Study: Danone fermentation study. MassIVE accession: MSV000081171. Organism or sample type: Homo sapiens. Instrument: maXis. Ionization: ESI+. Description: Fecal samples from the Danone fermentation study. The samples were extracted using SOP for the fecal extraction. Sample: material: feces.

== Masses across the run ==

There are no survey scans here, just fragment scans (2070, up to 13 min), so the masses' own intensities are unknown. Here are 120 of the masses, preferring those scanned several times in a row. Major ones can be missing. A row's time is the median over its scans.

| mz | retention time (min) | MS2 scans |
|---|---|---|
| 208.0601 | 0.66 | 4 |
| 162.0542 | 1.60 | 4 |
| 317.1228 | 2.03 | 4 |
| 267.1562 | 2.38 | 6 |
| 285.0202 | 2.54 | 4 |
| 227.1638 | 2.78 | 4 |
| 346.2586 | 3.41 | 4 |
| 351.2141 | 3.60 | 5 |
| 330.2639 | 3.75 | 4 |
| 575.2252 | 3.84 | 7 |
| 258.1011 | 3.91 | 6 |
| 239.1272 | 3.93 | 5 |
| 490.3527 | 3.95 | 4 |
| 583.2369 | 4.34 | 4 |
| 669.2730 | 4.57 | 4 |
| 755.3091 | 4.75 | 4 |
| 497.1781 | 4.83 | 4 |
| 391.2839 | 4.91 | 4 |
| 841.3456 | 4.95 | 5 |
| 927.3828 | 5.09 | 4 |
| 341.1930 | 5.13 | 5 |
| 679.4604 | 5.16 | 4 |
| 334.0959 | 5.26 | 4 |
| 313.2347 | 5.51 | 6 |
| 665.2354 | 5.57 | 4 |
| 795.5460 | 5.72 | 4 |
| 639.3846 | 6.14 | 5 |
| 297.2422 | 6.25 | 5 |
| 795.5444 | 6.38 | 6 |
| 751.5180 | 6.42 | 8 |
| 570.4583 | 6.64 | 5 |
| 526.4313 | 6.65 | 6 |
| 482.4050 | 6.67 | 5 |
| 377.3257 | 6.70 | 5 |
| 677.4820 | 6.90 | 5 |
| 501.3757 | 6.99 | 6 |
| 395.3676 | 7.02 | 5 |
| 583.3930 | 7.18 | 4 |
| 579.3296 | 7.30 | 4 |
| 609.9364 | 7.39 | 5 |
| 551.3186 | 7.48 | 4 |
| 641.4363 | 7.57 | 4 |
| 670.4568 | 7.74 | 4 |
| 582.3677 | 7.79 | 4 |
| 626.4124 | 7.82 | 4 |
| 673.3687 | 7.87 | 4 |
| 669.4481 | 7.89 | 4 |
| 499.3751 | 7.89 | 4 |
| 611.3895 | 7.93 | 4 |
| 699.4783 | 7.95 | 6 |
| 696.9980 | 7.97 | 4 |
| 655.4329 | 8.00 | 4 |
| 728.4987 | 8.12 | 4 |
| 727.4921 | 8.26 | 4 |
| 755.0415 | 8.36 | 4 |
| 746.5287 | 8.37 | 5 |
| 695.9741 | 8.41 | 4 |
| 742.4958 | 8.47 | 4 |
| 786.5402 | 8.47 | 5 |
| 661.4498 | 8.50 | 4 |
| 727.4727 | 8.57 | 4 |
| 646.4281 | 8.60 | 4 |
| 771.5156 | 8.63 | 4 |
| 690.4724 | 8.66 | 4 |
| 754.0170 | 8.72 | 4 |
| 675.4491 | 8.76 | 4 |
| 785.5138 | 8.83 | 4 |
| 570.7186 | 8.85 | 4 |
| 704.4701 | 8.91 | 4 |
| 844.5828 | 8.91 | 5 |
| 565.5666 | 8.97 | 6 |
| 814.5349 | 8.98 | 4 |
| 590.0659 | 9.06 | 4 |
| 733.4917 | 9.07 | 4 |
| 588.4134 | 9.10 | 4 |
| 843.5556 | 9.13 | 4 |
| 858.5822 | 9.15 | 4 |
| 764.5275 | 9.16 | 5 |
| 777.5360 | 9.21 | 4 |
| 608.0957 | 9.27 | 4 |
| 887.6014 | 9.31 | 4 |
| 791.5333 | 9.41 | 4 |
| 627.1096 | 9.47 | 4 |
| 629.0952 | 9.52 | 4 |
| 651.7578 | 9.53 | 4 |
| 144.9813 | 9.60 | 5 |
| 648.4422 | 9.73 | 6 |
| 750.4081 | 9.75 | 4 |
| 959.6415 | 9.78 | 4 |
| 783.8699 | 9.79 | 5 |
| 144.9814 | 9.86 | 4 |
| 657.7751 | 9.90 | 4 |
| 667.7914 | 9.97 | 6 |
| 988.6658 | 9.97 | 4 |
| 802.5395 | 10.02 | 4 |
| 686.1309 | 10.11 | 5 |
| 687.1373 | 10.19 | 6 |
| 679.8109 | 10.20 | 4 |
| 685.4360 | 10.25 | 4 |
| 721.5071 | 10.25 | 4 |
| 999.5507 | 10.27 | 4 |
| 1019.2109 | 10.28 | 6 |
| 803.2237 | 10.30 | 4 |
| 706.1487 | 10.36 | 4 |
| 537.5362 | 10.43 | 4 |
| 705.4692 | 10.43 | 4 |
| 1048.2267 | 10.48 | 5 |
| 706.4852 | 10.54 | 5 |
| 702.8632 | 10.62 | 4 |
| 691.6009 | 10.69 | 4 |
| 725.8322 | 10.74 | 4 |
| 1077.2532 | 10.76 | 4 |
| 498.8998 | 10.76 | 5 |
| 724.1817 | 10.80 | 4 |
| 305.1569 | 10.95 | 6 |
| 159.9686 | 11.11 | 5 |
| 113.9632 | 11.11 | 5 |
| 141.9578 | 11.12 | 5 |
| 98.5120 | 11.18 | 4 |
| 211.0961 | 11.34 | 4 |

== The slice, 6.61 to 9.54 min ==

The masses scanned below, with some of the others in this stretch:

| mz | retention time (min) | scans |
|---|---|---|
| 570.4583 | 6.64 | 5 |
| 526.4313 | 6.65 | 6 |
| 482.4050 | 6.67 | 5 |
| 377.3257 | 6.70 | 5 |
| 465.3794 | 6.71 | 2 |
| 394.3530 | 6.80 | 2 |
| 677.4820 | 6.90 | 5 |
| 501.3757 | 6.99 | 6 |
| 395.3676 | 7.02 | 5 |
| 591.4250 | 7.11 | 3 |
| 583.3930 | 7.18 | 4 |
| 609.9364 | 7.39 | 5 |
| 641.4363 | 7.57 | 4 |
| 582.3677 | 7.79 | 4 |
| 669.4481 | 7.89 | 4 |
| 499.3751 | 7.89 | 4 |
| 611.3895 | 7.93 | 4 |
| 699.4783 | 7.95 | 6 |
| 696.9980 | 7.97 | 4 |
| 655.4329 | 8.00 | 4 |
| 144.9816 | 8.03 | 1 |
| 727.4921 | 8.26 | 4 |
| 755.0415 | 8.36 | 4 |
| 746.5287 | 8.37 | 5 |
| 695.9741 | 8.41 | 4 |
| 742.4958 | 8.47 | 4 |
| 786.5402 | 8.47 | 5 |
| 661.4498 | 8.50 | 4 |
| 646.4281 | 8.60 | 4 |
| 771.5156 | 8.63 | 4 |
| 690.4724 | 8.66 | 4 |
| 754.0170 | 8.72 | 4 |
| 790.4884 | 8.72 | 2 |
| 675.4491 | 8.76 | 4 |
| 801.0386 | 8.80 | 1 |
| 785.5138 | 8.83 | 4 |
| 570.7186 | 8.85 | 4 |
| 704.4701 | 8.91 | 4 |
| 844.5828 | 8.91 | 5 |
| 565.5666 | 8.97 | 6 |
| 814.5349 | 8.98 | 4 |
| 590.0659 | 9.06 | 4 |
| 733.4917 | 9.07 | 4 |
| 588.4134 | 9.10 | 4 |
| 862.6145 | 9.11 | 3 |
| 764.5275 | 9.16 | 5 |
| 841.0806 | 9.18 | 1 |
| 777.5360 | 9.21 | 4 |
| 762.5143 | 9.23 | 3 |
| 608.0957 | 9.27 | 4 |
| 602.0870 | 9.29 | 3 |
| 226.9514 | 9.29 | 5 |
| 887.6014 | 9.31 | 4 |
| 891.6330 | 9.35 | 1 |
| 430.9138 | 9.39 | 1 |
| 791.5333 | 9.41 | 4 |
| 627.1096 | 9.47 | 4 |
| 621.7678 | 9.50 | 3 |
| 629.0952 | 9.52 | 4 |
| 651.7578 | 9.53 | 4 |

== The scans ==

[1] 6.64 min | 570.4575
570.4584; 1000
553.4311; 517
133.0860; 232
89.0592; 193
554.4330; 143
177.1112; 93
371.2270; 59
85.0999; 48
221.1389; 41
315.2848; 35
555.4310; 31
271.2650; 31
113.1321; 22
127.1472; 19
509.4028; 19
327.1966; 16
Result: Ion C29H64NO9+, likely [M+NH4]+ of C29H60O9; structure open. Estimated probability 0.96.
Peak assignments: 570.4584 C29H64NO9+ (precursor); 553.4311 C29H61O9+ loss of NH3; 371.2270 C16H35O9+ loss of C13H29N; 221.1389 C10H21O5+; 177.1112 C8H17O4+; 133.0860 C6H13O3+; 113.1321 C8H17+; 89.0592 C4H9O2+
Candidates for C29H60O9 [M+NH4]+, with the chance of each: CCCCCCCCCCCCCOCCOCCOCCOCCOCCOCCOCCOCCO (33%); CC(C)CCCCCCCCCCOCCOCCOCCOCCOCCOCCOCCOCCO (7%); not listed (60%)

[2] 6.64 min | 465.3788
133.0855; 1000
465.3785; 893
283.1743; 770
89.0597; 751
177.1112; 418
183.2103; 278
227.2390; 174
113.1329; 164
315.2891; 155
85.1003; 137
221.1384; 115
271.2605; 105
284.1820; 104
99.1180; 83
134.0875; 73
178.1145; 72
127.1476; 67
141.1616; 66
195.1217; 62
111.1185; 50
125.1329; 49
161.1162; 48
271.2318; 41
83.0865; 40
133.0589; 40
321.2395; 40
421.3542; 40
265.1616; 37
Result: Ion C25H53O7+, likely [M+H]+ of C25H52O7; structure open. Estimated probability 0.98.
Peak assignments: 465.3785 C25H53O7+ (precursor); 315.2891 C19H39O3+ loss of C6H14O4; 283.1743 C12H27O7+ loss of C13H26; 195.1217 C8H19O5+; 183.2103 C13H27+; 161.1162 C8H17O3+; 127.1476 C9H19+; 125.1329 C9H17+; 113.1329 C8H17+; 85.1003 C6H13+
Candidates for C25H52O7 [M+H]+, with the chance of each: CCCCCCCCCCCCCOCCOCCOCCOCCOCCOCCO (34%); CC(C)CCCCCCCCCCOCCOCCOCCOCCOCCOCCO (13%); not listed (53%)

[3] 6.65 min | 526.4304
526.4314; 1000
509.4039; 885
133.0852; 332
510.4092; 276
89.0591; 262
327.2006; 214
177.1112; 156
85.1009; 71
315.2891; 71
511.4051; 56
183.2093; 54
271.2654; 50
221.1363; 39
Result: Ion C27H60NO8+, likely [M+NH4]+ of C27H56O8; structure open. Estimated probability 0.92.
Peak assignments: 526.4314 C27H60NO8+ (precursor); 509.4039 C27H57O8+ loss of NH3; 327.2006 C14H31O8+ loss of C13H29N; 85.1009 C6H13+
Candidates for C27H56O8 [M+NH4]+, with the chance of each: CCCCCCCCCCCCCOCCOCCOCCOCCOCCOCCOCCO (23%); CC(C)CCCCCCCCCCOCCOCCOCCOCCOCCOCCOCCO (16%); not listed (61%)

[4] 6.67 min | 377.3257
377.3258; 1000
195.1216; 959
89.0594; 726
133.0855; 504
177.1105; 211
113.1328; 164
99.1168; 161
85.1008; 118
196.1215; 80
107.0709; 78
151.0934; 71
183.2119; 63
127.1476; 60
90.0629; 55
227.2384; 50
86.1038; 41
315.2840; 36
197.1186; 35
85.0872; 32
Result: Ion C21H45O5+, likely [M+H]+ of C21H44O5; structure open. Estimated probability 0.98. Class: Organooxygen compounds.
Peak assignments: 377.3258 C21H45O5+ (precursor); 195.1216 C8H19O5+ loss of C13H26; 127.1476 C9H19+; 113.1328 C8H17+; 107.0709 C4H11O3+; 99.1168 C7H15+; 85.1008 C6H13+
Candidates for C21H44O5 [M+H]+, with the chance of each: 2-[2-[2-(2-tridecoxyethoxy)ethoxy]ethoxy]ethanol, CCCCCCCCCCCCCOCCOCCOCCOCCO (43%); 2-[2-[2-[2-(11-methyldodecoxy)ethoxy]ethoxy]ethoxy]ethanol, CC(C)CCCCCCCCCCOCCOCCOCCOCCO (5%); not listed (52%)

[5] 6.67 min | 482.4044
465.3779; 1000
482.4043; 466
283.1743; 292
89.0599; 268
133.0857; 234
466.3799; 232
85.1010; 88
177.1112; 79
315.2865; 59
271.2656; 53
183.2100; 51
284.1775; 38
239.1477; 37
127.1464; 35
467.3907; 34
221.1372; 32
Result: Elutes with scan 2, and the two masses fit one molecule, C25H52O7, as [M+H]+ there and [M+NH4]+ here. The ion is then C25H56NO7+.
Peak assignments: 482.4043 C25H56NO7+ (precursor); 465.3779 C25H53O7+ loss of NH3; 283.1743 C12H27O7+ loss of C13H29N; 183.2100 C13H27+; 85.1010 C6H13+
Candidates for C25H52O7 [M+NH4]+, with the chance of each: CCCCCCCCCCCCCOCCOCCOCCOCCOCCOCCO (33%); CC(C)CCCCCCCCCCOCCOCCOCCOCCOCCOCCO (15%); not listed (52%)

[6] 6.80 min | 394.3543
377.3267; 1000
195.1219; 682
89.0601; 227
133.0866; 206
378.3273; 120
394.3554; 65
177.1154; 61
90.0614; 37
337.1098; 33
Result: Ion C21H48NO5+, likely [M+NH4]+ of C21H44O5; structure open. Estimated probability 0.92.
Peak assignments: 394.3554 C21H48NO5+ (precursor); 377.3267 C21H45O5+ loss of NH3; 195.1219 C8H19O5+ loss of C13H29N
Candidates for C21H44O5 [M+NH4]+, with the chance of each: 2-[2-[2-(2-tridecoxyethoxy)ethoxy]ethoxy]ethanol, CCCCCCCCCCCCCOCCOCCOCCOCCO (26%); 2-[2-[2-[2-(11-methyldodecoxy)ethoxy]ethoxy]ethoxy]ethanol, CC(C)CCCCCCCCCCOCCOCCOCCOCCO (3%); not listed (71%)

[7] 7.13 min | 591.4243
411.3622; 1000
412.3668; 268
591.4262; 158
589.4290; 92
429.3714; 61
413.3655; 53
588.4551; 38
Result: Ion C35H59O7+, likely [M+H]+ of C35H58O7; structure open. Estimated probability 0.94.
Peak assignments: 591.4262 C35H59O7+ (precursor); 429.3714 C29H49O2+ loss of C6H10O5; 411.3622 C29H47O+ loss of C6H12O6
Candidates for C35H58O7 [M+H]+, with the chance of each: CCC(CCC(C)C1CCC2C3C(=O)C=C4CC(OC5OC(CO)C(O)C(O)C5O)CCC4(C)C3CCC12C)C(C)C (47%); not listed (53%)

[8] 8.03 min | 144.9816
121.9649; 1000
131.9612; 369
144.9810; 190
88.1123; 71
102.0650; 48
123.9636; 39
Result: Tentative composition C2H7ClO3P+. Some main peaks are unassigned, so the spectrum may be mixed.

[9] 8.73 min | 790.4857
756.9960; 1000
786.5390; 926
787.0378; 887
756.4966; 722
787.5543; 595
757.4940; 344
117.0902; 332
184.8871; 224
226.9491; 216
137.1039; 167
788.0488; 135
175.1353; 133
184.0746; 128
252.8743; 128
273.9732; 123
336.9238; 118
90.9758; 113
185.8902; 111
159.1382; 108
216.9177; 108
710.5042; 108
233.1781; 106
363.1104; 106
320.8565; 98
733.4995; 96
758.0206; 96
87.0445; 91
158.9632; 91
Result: Losses from the precursor: H2S to 756.4966. Small ions: 159.1382 C9H19O2+, 87.0445 C4H7O2+.

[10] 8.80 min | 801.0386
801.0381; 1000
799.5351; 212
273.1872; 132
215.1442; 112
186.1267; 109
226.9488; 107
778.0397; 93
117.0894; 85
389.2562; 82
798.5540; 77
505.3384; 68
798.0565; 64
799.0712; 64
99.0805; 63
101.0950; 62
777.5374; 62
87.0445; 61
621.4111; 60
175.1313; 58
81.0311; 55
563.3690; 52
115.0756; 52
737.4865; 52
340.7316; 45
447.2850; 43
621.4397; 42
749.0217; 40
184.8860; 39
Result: Small ions: 115.0756 C6H11O2+, 99.0805 C6H11O+, 87.0445 C4H7O2+.

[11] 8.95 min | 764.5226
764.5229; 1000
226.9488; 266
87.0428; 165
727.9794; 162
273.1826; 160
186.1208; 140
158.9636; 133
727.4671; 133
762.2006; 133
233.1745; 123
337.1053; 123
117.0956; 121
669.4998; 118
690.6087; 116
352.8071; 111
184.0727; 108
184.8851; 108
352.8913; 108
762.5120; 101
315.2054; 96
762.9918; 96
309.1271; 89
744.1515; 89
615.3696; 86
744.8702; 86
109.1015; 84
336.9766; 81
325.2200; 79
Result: Tentative composition C43H75NO8P+.

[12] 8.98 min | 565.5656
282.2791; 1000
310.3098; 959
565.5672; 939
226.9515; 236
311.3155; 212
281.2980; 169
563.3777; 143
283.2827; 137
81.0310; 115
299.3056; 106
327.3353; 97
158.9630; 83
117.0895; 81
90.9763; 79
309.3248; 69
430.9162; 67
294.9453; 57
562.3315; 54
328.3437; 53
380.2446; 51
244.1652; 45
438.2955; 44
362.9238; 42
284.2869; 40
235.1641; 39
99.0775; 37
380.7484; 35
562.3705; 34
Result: Likely N-[2-(hexadecanoylamino)ethyl]octadecanamide, CCCCCCCCCCCCCCCCCC(=O)NCCNC(=O)CCCCCCCCCCCCCCC or a close isomer (C36H72N2O2, [M+H]+). Estimated probability 0.71. Class: Fatty Acyls. This scan alone may not settle the call.
Peak assignments: 565.5672 C36H73N2O2+ (precursor); 327.3353 C20H43N2O+; 310.3098 C20H40NO+; 309.3248 C20H41N2+; 299.3056 C18H39N2O+; 282.2791 C18H36NO+

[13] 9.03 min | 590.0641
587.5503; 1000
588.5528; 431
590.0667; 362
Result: Likely inorganic or metal-containing ion. This scan alone may not settle the call. Estimated probability 0.78.

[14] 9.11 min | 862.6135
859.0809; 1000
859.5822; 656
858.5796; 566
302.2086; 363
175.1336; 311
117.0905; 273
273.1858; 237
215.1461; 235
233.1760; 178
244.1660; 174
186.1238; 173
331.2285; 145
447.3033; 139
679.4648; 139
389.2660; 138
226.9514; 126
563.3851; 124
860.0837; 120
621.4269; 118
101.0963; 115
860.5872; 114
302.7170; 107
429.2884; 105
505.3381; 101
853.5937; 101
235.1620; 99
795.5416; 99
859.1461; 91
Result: Small ions: 101.0963 C6H13O+.

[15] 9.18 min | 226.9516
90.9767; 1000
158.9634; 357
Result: Likely salt cluster ion. Estimated probability 0.97.

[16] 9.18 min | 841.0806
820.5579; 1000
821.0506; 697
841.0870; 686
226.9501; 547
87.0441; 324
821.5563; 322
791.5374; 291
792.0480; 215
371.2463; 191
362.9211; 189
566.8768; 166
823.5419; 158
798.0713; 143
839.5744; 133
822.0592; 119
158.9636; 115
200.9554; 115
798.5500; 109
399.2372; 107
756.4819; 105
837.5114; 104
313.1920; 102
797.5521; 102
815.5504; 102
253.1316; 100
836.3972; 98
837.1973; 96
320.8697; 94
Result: Losses from the precursor: HNCO to 798.0713. Small ions: 87.0441 C4H7O2+.

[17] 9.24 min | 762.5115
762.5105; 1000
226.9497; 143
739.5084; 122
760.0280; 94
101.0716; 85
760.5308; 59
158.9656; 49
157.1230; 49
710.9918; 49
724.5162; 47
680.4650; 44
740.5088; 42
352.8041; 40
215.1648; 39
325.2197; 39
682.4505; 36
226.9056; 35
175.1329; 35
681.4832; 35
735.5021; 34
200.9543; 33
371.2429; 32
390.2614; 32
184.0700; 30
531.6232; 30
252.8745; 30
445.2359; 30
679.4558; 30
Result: Losses from the precursor: HCN to 735.5021. Small ions: 157.1230 C9H17O2+, 101.0716 C4H9N2O+.

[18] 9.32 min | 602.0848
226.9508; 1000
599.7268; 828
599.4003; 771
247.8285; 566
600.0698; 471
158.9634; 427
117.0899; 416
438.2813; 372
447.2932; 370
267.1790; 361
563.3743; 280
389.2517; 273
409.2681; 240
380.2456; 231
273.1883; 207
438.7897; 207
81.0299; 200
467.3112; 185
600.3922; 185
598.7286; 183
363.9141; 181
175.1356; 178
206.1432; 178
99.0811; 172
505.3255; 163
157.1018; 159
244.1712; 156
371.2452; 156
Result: Small ions: 157.1018 C12H13+, 99.0811 C6H11O+.

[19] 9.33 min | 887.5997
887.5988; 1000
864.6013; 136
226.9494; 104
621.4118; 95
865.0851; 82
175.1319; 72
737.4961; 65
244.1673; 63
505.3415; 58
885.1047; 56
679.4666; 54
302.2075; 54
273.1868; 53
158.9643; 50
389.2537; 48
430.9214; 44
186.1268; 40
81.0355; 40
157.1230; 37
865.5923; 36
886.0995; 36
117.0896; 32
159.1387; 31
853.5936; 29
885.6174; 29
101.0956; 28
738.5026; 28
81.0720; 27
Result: Small ions: 159.1387 C9H19O2+, 157.1230 C9H17O2+.

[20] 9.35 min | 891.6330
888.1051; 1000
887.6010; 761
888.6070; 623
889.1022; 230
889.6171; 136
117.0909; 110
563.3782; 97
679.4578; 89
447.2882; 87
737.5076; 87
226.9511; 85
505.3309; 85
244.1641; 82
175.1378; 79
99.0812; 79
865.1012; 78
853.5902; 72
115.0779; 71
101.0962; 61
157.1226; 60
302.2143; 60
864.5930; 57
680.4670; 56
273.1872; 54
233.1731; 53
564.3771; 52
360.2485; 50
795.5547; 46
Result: Small ions: 157.1226 C9H17O2+, 117.0909 C6H13O2+, 101.0962 C6H13O+, 99.0812 C6H11O+.

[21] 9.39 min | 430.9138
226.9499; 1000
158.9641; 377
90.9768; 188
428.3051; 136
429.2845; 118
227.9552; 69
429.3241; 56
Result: Likely salt cluster ion. Estimated probability 0.80.

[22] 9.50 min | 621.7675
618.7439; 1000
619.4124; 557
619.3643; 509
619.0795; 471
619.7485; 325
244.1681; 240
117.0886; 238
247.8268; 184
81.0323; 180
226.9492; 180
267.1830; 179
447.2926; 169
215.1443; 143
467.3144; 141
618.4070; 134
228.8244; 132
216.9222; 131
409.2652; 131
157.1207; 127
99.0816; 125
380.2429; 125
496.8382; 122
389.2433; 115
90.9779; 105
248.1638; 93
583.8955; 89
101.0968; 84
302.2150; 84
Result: Tentative composition C12H4BrCl2KNO17+. Some main peaks are unassigned, so the spectrum may be mixed.

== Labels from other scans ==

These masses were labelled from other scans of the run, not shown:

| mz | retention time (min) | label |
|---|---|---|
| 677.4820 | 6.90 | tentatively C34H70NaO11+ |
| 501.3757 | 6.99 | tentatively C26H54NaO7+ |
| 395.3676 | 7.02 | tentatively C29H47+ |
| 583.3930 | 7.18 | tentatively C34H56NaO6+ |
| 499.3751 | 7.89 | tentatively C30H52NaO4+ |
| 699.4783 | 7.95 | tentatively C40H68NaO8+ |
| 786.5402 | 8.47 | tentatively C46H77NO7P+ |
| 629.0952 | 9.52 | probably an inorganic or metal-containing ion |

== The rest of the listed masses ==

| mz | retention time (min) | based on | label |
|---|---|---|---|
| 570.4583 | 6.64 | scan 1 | probably C29H60O9 [M+NH4]+, in a PEG-type series, so probably a contaminant |
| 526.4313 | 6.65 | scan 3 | probably C27H56O8 [M+NH4]+, in a PEG-type series, so probably a contaminant |
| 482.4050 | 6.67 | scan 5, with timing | probably [M+NH4]+ of the molecule that gives 465.3794 (C25H52O7), in a PEG-type series, so probably a contaminant |
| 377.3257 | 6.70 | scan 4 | probably C21H44O5 [M+H]+, in a PEG-type series, so probably a contaminant |
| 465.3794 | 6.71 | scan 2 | probably C25H52O7 [M+H]+, in a PEG-type series, so probably a contaminant |
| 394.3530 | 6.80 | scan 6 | probably C21H44O5 [M+NH4]+, in a PEG-type series, so probably a contaminant |
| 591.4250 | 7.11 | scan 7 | probably C35H58O7 [M+H]+ |
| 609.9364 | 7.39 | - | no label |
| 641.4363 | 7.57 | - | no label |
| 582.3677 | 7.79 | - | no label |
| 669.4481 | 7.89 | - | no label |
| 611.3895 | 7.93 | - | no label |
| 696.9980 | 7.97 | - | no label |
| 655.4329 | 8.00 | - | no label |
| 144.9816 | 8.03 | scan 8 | tentatively C2H7ClO3P+ (the spectrum may be mixed) |
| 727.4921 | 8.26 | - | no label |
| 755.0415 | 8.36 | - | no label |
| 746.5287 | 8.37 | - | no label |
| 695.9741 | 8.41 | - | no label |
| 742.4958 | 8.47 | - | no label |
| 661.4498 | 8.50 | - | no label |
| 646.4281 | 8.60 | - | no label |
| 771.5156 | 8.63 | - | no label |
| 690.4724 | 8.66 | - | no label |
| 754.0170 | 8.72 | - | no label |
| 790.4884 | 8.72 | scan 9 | no label |
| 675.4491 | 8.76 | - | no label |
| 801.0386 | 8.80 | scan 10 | no label |
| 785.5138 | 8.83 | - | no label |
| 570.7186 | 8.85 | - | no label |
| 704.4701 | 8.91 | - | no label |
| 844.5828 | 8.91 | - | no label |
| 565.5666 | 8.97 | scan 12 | likely N-[2-(hexadecanoylamino)ethyl]octadecanamide or an isomer, C36H72N2O2 [M+H]+, usually a lab contaminant |
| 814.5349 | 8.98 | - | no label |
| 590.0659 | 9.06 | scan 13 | probably an inorganic or metal-containing ion |
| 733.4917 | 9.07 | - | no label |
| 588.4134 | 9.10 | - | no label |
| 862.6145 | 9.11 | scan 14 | no label |
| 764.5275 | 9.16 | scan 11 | tentatively C43H75NO8P+ |
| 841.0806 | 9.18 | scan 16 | no label |
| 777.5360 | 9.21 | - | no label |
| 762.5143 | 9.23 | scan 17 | no label |
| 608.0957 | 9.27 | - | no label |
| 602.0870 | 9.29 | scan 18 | no label |
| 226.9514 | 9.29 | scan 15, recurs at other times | probably a salt cluster ion (perhaps background, or a peak's tail) |
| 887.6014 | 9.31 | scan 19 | no label |
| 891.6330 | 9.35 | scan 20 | no label |
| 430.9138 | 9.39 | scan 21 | probably a salt cluster ion |
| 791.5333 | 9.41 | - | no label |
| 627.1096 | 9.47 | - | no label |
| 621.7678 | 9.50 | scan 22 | tentatively C12H4BrCl2KNO17+ (the spectrum may be mixed) |
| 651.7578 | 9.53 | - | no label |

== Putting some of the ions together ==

- At 6.71 min, 2 masses probably come from one molecule, C25H52O7, in a PEG-type series, so probably a contaminant: 465.3794 [M+H]+ and 482.4050 [M+NH4]+.